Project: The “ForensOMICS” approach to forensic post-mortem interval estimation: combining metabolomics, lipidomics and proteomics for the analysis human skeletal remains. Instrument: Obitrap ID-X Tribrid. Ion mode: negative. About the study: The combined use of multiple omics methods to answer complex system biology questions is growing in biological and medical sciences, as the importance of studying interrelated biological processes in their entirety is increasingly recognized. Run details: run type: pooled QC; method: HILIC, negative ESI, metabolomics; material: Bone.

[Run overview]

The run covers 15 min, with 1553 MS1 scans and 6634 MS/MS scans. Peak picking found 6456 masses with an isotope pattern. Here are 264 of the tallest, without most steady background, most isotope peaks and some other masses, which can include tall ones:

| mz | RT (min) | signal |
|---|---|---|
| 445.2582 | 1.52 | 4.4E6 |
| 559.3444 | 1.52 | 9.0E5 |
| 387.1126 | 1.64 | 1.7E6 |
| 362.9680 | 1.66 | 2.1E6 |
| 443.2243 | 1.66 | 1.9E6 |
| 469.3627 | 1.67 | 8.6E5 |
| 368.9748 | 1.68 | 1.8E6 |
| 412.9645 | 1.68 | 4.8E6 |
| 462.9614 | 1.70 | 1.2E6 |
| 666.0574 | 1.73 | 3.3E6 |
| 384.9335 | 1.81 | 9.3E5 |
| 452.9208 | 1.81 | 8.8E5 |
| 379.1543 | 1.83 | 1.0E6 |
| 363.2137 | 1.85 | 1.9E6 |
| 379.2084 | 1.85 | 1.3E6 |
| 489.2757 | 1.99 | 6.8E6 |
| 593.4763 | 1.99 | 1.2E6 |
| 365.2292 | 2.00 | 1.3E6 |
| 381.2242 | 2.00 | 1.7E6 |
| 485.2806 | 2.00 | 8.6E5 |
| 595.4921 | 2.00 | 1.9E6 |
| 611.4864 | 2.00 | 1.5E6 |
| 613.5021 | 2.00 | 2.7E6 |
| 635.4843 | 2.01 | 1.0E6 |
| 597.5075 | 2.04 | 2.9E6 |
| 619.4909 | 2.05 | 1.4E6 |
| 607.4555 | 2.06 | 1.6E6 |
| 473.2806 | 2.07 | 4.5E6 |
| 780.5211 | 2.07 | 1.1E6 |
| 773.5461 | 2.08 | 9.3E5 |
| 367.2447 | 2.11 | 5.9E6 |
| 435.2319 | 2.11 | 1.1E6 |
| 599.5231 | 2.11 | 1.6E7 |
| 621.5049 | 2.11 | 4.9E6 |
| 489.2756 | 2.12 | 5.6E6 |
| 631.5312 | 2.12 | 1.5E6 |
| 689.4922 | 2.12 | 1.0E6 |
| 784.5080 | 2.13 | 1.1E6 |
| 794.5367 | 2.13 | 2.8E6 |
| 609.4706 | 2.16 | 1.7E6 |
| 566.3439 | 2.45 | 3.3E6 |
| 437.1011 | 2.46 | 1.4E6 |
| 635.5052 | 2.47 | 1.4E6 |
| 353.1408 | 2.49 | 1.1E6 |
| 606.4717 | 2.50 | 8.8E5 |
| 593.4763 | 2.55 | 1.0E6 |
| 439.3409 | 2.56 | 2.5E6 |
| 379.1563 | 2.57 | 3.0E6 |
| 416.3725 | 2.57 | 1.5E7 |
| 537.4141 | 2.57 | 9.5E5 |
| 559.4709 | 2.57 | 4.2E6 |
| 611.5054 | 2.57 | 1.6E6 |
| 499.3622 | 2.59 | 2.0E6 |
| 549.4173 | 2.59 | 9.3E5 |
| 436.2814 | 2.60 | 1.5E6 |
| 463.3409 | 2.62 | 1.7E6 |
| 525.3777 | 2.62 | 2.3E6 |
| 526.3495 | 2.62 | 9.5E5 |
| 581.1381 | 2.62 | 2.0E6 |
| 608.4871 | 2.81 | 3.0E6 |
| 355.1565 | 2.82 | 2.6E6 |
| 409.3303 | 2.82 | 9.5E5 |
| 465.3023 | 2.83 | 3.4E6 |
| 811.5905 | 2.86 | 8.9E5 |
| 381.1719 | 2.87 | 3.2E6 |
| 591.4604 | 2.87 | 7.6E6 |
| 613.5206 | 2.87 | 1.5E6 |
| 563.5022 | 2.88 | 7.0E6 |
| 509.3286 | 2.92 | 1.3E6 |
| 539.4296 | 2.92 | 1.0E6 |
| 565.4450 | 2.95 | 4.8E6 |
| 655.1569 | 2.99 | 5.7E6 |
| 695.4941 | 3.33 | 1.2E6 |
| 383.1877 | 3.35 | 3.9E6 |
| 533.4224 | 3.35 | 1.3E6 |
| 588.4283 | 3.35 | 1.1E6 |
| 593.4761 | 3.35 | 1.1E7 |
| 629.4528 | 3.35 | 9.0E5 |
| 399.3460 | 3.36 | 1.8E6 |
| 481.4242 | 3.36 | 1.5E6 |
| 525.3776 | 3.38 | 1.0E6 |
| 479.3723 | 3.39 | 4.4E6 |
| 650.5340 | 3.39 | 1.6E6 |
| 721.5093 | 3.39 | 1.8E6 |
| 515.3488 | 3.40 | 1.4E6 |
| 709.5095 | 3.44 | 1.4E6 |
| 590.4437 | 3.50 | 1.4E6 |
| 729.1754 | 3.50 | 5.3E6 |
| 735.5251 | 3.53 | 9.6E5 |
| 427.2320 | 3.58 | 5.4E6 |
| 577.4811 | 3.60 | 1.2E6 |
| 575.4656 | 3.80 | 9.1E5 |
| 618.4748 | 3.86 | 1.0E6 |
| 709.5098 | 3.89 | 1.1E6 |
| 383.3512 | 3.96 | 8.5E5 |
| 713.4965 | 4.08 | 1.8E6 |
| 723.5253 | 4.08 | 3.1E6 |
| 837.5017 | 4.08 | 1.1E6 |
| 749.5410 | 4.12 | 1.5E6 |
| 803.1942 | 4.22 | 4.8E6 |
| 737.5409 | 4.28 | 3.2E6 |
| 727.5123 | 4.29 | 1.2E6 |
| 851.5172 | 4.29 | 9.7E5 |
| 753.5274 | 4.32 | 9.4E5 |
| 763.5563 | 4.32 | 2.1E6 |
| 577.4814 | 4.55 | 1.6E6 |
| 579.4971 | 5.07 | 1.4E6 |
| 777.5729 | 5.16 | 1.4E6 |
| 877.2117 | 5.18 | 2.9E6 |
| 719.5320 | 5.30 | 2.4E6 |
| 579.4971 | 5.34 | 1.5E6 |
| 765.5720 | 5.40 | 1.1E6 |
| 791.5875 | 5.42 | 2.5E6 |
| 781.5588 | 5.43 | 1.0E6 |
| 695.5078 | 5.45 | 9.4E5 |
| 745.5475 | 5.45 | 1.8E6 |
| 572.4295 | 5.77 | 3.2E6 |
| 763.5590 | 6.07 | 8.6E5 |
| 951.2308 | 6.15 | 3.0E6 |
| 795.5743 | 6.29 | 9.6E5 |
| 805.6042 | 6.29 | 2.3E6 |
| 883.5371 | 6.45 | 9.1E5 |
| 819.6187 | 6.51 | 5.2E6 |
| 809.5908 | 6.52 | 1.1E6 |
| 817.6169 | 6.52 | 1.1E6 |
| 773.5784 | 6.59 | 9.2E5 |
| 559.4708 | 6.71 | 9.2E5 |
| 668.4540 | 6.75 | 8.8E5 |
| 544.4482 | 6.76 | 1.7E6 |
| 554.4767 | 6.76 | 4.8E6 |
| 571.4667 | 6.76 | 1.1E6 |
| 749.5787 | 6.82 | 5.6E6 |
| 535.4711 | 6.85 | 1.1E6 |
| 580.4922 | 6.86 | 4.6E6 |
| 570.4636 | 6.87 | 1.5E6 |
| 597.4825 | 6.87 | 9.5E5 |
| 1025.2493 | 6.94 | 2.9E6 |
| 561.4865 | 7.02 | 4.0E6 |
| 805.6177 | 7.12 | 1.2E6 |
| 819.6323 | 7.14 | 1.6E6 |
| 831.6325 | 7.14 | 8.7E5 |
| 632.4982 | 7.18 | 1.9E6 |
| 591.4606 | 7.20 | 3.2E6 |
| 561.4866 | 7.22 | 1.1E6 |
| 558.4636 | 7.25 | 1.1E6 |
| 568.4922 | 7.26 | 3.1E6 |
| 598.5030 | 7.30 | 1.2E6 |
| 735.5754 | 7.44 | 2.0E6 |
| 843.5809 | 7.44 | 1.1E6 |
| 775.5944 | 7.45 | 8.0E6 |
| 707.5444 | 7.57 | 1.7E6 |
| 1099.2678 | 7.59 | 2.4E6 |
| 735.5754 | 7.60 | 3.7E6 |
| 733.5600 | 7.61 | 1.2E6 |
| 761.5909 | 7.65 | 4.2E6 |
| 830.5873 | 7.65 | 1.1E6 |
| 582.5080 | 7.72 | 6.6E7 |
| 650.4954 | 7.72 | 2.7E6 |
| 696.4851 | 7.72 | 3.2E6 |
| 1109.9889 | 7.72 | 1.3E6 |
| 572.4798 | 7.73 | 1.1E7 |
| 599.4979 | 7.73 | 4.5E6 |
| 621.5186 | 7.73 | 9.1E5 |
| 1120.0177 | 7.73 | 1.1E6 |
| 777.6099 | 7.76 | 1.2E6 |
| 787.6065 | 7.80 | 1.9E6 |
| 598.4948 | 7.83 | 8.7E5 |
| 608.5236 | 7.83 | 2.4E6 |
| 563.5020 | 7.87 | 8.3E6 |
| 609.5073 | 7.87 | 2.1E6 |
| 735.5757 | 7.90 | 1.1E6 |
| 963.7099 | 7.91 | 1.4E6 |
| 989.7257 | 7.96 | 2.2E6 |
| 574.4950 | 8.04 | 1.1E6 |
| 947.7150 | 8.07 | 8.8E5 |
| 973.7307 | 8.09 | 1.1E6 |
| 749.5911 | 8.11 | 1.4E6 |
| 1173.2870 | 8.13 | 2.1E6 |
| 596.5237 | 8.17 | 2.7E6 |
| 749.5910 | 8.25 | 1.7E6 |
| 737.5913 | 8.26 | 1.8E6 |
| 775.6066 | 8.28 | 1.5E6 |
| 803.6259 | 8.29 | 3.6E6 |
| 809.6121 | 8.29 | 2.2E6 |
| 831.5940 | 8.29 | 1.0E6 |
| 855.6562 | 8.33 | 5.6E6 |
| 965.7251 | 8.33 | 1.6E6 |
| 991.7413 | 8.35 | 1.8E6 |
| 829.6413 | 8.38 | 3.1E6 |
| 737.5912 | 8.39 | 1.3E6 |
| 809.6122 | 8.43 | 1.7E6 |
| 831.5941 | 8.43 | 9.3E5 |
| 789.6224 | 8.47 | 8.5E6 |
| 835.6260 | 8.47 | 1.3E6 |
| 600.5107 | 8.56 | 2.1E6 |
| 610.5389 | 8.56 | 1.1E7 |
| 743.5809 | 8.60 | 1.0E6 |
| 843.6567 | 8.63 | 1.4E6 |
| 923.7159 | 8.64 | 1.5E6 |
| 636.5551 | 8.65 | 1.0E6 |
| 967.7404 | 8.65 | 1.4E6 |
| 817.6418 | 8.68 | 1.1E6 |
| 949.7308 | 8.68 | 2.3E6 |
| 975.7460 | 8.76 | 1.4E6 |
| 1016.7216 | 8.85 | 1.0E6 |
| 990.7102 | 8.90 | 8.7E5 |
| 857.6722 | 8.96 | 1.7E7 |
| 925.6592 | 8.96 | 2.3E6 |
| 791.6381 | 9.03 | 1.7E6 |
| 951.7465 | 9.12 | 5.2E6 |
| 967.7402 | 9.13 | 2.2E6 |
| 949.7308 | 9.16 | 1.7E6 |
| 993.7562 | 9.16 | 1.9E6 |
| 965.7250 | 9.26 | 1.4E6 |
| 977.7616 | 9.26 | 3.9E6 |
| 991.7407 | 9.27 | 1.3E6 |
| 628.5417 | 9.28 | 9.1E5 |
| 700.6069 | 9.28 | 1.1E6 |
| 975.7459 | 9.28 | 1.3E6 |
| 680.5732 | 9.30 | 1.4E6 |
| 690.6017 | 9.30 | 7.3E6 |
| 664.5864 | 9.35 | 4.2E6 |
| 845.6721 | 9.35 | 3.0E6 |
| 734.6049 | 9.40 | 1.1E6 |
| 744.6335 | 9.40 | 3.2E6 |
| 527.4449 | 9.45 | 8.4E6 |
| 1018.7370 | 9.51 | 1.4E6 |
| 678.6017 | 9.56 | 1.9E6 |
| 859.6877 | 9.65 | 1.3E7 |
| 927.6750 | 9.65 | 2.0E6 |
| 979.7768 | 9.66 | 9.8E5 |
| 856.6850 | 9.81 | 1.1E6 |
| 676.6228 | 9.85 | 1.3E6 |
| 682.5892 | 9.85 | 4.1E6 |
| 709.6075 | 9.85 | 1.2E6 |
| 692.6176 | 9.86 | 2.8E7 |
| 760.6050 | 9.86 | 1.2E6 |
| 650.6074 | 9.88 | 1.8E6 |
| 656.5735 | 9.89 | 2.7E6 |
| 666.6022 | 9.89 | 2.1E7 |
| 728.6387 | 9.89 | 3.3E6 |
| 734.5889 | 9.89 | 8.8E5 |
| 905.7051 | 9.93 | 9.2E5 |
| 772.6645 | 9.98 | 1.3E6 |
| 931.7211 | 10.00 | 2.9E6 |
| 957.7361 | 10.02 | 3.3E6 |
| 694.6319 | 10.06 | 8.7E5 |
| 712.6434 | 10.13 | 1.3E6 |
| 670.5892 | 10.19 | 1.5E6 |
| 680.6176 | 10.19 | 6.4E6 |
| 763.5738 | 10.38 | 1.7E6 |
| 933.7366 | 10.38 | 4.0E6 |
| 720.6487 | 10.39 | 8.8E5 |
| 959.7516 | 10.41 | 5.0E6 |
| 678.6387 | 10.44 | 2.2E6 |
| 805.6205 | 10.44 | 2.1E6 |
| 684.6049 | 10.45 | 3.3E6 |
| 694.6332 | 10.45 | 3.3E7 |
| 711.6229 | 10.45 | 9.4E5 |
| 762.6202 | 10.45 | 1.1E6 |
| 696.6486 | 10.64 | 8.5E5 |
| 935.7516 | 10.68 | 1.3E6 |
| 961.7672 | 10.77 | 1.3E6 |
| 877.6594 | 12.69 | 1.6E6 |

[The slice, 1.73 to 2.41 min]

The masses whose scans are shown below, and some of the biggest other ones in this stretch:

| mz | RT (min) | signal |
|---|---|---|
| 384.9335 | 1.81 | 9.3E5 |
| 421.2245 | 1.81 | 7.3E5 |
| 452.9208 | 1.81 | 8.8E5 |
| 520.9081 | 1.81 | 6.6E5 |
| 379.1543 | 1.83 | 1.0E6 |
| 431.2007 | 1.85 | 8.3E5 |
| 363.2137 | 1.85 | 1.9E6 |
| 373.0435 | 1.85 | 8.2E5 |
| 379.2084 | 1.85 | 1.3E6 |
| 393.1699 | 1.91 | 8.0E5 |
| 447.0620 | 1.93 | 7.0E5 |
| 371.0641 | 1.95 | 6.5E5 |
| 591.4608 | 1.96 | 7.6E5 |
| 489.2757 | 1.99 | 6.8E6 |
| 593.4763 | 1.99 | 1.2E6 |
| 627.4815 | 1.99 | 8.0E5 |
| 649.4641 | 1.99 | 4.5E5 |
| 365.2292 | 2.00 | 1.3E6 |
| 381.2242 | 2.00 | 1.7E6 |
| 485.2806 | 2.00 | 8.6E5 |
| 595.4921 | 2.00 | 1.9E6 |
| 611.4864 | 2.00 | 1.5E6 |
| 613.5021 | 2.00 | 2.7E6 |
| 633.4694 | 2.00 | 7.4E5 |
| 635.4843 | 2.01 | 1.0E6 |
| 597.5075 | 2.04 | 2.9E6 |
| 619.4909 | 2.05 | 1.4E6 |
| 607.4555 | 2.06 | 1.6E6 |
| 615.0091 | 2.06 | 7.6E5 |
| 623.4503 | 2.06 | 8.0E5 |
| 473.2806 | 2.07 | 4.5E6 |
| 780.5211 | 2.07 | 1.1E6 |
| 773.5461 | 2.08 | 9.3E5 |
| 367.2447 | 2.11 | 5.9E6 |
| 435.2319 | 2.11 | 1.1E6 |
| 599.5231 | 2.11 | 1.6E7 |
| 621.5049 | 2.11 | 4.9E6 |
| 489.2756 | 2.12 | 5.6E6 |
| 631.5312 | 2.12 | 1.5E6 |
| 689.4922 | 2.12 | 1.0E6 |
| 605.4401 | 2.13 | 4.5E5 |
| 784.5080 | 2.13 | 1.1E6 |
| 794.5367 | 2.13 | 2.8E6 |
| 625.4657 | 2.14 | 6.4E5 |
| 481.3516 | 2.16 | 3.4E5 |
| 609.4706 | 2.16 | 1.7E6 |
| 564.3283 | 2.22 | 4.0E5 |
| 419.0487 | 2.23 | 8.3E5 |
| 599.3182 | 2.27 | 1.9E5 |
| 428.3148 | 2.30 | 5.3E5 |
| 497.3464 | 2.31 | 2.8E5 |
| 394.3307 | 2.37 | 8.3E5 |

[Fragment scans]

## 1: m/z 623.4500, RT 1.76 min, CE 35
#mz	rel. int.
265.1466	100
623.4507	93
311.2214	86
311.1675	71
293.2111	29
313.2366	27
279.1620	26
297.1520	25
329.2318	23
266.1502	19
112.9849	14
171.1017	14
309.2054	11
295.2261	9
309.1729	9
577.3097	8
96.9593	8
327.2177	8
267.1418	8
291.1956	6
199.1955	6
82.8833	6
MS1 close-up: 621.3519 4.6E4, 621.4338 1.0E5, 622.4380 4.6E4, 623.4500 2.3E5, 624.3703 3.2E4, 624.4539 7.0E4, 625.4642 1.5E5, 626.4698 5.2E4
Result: Ion formula probably C36H63O8-. A better scan would help confirm this.
Annotated peaks: 171.1017 = C9H15O3-; 267.1418 = C11H23O7-; 291.1956 = C18H27O3-; 293.2111 = C18H29O3-; 295.2261 = C18H31O3-; 297.1520 = C12H25O8-; 309.2054 = C18H29O4-; 311.1675 = C13H27O8-; 311.2214 = C18H31O4-; 313.2366 = C18H33O4-; 327.2177 = C18H31O5-; 329.2318 = C18H33O5-; 623.4507 = precursor

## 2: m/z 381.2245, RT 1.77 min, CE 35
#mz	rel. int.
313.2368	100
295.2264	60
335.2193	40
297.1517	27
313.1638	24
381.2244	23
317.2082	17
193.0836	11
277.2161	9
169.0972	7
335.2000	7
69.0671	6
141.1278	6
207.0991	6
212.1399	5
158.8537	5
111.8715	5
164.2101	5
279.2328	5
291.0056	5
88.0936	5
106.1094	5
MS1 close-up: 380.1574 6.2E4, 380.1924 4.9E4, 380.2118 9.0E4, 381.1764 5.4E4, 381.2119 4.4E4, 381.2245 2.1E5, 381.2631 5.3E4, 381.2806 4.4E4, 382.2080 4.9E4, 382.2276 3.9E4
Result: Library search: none. Formula: undetermined. Neutral losses: CH2O2 to 335.2193. The spectrum may be mixed.

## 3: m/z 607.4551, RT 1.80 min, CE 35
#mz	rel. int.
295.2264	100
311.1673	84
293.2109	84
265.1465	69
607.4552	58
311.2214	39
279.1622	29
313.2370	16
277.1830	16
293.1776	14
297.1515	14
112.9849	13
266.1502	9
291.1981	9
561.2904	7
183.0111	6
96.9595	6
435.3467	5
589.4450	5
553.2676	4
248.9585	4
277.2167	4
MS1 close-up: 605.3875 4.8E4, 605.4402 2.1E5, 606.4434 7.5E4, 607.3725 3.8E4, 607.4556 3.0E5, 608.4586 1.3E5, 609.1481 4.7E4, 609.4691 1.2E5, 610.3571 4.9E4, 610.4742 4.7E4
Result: The ion is C36H63O7-. A better scan would help confirm this.
Annotated peaks: 277.2167 = C18H29O2-; 291.1981 = C18H27O3-; 293.2109 = C18H29O3-; 295.2264 = C18H31O3-; 311.2214 = C18H31O4-; 313.2370 = C18H33O4-; 435.3467 = C27H47O4-; 589.4450 = C36H61O6- (loss of H2O); 607.4552 = precursor

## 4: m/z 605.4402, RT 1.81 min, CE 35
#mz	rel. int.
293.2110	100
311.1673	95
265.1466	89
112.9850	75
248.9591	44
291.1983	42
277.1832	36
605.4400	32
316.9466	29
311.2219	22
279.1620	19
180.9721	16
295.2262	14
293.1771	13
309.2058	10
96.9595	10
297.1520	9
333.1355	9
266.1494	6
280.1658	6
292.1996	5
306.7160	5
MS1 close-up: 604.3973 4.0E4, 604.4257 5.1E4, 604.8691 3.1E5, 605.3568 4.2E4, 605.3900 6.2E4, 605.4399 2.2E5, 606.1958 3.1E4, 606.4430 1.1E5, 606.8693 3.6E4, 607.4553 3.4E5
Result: Ion formula probably C36H61O7-. Another ion of the same compound would help confirm this. The spectrum may be mixed.

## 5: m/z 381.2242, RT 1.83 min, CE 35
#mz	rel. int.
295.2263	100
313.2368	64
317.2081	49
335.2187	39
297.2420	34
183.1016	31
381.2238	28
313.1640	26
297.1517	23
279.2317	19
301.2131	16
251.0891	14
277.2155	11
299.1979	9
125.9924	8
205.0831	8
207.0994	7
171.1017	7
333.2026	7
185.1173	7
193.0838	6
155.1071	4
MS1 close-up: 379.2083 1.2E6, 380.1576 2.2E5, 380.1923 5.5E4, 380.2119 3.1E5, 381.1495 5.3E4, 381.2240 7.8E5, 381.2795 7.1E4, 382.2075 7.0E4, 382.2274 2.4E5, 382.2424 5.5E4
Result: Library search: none. Formula: undetermined. Neutral losses: CH2O2 to 335.2187, CH2O2 + H2O to 317.2081.

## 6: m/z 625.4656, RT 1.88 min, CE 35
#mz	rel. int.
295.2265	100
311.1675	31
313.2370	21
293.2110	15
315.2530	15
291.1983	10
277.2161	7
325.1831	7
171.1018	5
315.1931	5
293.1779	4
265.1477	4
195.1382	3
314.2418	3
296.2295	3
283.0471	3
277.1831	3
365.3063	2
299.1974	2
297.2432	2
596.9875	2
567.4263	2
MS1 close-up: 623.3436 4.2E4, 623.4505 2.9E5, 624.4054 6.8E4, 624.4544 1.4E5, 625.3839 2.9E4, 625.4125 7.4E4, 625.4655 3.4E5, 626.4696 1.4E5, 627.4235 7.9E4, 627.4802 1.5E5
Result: Ion formula probably C36H65O8-. Another ion of the same compound would help confirm this.
Annotated peaks: 171.1018 = C9H15O3-; 277.2161 = C18H29O2-; 291.1983 = C18H27O3-; 293.2110 = C18H29O3-; 295.2265 = C18H31O3-; 311.1675 = C13H27O8-; 313.2370 = C18H33O4-; 315.1931 = C20H27O3-; 315.2530 = C18H35O4-; 325.1831 = C14H29O8-

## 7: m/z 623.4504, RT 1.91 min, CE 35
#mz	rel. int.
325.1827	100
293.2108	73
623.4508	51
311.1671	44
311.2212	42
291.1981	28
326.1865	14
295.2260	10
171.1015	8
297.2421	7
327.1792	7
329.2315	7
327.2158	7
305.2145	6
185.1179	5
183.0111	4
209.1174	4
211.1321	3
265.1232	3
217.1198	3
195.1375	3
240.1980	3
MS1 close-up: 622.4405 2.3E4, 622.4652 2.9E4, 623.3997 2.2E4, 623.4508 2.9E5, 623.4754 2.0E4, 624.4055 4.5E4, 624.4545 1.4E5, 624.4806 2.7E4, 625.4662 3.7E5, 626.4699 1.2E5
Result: Ion formula probably C36H63O8-. A better scan would help confirm this.
Annotated peaks: 171.1015 = C9H15O3-; 185.1179 = C10H17O3-; 291.1981 = C18H27O3-; 293.2108 = C18H29O3-; 295.2260 = C18H31O3-; 297.2421 = C18H33O3-; 311.2212 = C18H31O4-; 327.1792 = C17H27O6-; 327.2158 = C18H31O5-; 329.2315 = C18H33O5-; 623.4508 = precursor

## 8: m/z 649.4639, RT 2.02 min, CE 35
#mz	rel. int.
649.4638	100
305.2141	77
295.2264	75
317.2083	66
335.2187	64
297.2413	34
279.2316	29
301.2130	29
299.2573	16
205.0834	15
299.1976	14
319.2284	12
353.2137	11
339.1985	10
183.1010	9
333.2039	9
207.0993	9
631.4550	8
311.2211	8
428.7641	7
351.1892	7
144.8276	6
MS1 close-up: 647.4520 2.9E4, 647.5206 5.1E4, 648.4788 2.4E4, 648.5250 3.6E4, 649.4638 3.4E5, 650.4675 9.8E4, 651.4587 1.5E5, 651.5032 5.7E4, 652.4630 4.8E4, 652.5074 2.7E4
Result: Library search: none. Ranked ion formulas (unconfirmed): C33H65N2O10- 0.18. Neutral losses: H2O to 631.4550.

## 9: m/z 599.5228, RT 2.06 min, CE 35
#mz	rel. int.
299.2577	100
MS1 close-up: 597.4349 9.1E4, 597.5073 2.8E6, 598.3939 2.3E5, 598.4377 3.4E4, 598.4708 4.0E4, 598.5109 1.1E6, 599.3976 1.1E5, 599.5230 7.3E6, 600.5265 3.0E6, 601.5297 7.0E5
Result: The ion is C36H71O6-. Likely class: Fatty Acyls.
Annotated peaks: 299.2577 = C18H35O3-

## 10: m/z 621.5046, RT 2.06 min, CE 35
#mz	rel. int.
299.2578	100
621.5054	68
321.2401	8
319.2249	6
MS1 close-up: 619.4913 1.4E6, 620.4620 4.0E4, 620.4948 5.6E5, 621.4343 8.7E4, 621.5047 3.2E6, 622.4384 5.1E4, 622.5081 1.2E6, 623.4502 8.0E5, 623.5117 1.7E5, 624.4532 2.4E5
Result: The ion is C36H70NaO6-. Another ion of the same compound would help confirm this.
Annotated peaks: 299.2578 = C18H35O3-; 621.5054 = precursor

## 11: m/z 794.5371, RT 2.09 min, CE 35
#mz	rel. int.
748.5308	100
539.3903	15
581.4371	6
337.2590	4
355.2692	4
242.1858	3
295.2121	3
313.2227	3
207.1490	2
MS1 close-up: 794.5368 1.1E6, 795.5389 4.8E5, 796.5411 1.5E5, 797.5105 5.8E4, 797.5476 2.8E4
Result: The ion is C40H72N7O9-. Likely class: Carboxylic acids and derivatives.
Annotated peaks: 748.5308 = C39H70N7O7- (loss of CH2O2)

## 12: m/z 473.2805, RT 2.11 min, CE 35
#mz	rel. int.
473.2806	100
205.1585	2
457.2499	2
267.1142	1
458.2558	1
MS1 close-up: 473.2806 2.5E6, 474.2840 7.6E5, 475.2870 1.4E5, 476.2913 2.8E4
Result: The ion is C28H42O4P-.
Annotated peaks: 205.1585 = C14H21O-; 267.1142 = C14H20O3P-; 457.2499 = C27H38O4P- (loss of CH4); 473.2806 = precursor

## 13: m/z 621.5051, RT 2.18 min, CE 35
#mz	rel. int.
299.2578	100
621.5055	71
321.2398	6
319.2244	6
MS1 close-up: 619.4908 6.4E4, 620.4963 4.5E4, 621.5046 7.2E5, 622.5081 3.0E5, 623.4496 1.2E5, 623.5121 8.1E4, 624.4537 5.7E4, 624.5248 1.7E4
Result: The ion is C36H70NaO6-. Another ion of the same compound would help confirm this.
Annotated peaks: 299.2578 = C18H35O3-; 621.5055 = precursor

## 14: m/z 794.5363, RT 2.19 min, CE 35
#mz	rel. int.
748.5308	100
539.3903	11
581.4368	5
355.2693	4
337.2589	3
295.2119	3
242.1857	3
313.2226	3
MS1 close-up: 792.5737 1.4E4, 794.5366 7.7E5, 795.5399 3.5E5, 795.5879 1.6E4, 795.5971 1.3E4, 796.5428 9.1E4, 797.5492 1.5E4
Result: The ion is C40H72N7O9-. Likely class: Carboxylic acids and derivatives.
Annotated peaks: 748.5308 = C39H70N7O7- (loss of CH2O2)

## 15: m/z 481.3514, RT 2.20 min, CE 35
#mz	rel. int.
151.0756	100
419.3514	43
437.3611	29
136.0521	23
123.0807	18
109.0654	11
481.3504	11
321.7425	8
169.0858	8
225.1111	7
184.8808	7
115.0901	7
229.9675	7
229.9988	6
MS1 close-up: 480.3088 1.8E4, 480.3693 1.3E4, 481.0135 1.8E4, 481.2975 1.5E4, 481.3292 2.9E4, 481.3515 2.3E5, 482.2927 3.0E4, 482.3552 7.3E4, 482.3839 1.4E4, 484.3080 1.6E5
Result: The ion is C28H49O6-.
Annotated peaks: 109.0654 = C7H9O-; 123.0807 = C8H11O-; 151.0756 = C9H11O2-; 169.0858 = C9H13O3-; 225.1111 = C12H17O4-; 419.3514 = C27H47O3- (loss of CH2O3); 437.3611 = C27H49O4- (loss of CO2); 481.3504 = precursor

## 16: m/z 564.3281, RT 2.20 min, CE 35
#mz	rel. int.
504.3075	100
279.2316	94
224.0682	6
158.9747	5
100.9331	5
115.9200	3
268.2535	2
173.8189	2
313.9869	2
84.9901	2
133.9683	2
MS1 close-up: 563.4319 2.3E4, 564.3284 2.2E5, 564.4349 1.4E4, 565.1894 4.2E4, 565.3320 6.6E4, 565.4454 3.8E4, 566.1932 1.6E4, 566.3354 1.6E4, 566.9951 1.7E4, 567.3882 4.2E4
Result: Level 3: LPC 18:2 | C26H50NO7P | [M+HCOO]-.
Annotated peaks: 224.0682 = C7H15NO5P-; 279.2316 = C18H31O2-; 504.3075 = C25H47NO7P- (loss of C2H4O2)

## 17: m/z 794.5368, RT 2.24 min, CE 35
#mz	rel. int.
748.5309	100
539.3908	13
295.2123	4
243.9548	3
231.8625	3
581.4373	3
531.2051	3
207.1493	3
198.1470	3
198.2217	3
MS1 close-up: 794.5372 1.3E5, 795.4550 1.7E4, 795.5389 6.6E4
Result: The ion is C40H72N7O9-. Likely class: Carboxylic acids and derivatives.
Annotated peaks: 748.5309 = C39H70N7O7- (loss of CH2O2)

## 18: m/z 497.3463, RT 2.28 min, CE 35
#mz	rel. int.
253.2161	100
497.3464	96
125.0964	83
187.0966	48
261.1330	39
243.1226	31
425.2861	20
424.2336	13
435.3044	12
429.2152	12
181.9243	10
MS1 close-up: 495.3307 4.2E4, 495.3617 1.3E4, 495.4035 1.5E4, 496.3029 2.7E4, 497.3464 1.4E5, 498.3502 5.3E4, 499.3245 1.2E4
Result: The ion is C28H49O7-. Likely class: Glycerolipids.
Annotated peaks: 125.0964 = C8H13O-; 187.0966 = C9H15O4-; 243.1226 = C12H19O5-; 253.2161 = C16H29O2-; 261.1330 = C12H21O6-; 425.2861 = C24H41O6- (loss of C4H8O); 497.3464 = precursor

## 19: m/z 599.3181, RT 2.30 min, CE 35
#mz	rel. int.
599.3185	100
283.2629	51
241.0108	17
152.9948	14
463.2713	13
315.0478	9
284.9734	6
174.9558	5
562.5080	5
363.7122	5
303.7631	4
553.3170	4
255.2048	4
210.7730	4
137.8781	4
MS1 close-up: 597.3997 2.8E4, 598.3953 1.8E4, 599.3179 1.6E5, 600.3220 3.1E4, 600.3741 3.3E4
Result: Lipid: LPI 18:0 (C27H53O12P, [M-H]-). Branching and the place of the chain on the backbone are not determined.
Annotated peaks: 152.9948 = C3H6O5P-; 241.0108 = C6H10O8P-; 283.2629 = C18H35O2-; 463.2713 = C26H39O7-; 599.3185 = precursor

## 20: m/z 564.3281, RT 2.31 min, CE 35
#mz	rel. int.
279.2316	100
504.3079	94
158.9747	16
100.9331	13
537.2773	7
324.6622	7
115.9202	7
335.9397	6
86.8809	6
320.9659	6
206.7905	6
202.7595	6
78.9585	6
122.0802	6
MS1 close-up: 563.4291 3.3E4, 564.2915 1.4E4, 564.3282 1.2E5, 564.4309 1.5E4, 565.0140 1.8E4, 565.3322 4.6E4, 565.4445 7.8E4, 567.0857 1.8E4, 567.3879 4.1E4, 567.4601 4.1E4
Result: lysophosphatidylcholine; LPC 18:2; C26H50NO7P; [M+HCOO]-. The chain is known only by its carbons and double bonds.
Annotated peaks: 78.9585 = O3P-; 279.2316 = C18H31O2-; 504.3079 = C25H47NO7P- (loss of C2H4O2)

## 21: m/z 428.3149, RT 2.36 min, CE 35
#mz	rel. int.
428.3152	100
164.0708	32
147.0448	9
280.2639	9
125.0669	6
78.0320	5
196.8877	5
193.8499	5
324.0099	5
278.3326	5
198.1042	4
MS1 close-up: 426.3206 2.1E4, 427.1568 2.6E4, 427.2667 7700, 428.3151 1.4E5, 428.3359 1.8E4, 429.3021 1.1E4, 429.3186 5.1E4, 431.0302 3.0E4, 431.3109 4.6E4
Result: The ion is C27H42NO3-.
Annotated peaks: 147.0448 = C9H7O2-; 164.0708 = C9H10NO2-; 280.2639 = C18H34NO-; 428.3152 = precursor

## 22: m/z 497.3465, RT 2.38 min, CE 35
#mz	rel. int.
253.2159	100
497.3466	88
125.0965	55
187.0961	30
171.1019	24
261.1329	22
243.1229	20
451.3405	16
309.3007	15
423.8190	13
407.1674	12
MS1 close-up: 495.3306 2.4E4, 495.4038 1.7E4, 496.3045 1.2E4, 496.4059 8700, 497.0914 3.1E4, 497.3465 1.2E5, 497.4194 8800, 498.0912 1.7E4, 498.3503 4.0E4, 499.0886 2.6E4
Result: The ion is C28H49O7-. Likely class: Glycerolipids.
Annotated peaks: 125.0965 = C8H13O-; 171.1019 = C9H15O3-; 187.0961 = C9H15O4-; 243.1229 = C12H19O5-; 253.2159 = C16H29O2-; 261.1329 = C12H21O6-; 451.3405 = C27H47O5- (loss of CH2O2); 497.3466 = precursor

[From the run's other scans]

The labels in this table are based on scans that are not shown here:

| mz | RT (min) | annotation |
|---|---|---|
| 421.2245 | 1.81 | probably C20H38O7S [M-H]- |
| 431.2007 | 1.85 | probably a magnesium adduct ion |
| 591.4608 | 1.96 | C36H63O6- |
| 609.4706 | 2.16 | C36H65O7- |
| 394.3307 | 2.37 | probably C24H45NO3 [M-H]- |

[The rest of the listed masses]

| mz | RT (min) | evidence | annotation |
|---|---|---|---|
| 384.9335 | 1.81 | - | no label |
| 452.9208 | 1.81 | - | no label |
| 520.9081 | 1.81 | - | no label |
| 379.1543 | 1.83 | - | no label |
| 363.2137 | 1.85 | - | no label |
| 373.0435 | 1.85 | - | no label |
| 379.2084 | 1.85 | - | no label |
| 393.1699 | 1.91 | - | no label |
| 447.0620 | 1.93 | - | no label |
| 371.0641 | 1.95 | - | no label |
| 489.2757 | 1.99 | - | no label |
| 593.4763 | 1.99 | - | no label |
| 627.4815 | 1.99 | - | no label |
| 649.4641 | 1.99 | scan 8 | no label |
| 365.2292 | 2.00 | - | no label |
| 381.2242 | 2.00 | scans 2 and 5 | no label |
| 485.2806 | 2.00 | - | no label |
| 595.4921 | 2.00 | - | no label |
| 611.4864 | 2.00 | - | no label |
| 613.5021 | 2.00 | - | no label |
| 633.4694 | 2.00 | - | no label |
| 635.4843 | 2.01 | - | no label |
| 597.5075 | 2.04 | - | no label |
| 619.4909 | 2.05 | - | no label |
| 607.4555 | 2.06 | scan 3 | probably C36H63O7- |
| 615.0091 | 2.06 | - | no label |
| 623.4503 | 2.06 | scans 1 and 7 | tentatively C36H63O8- |
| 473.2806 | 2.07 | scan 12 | C28H42O4P- |
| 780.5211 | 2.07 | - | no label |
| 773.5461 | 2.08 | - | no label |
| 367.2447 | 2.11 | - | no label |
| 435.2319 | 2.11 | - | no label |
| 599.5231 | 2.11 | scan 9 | C36H71O6- |
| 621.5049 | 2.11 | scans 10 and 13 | probably C36H70NaO6- |
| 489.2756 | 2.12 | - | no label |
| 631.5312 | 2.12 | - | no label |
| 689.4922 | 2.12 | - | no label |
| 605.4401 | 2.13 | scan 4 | tentatively C36H61O7- (the spectrum may be mixed) |
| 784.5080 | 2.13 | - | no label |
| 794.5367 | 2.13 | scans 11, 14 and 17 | C40H72N7O9- |
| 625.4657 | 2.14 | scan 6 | tentatively C36H65O8- |
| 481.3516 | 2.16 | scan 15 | C28H49O6- |
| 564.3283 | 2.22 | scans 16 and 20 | LPC 18:2, C26H50NO7P [M+HCOO]- |
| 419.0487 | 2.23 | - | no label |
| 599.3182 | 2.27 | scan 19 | LPI 18:0, C27H53O12P [M-H]- |
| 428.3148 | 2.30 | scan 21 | C27H42NO3- |
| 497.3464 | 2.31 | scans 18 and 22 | C28H49O7- |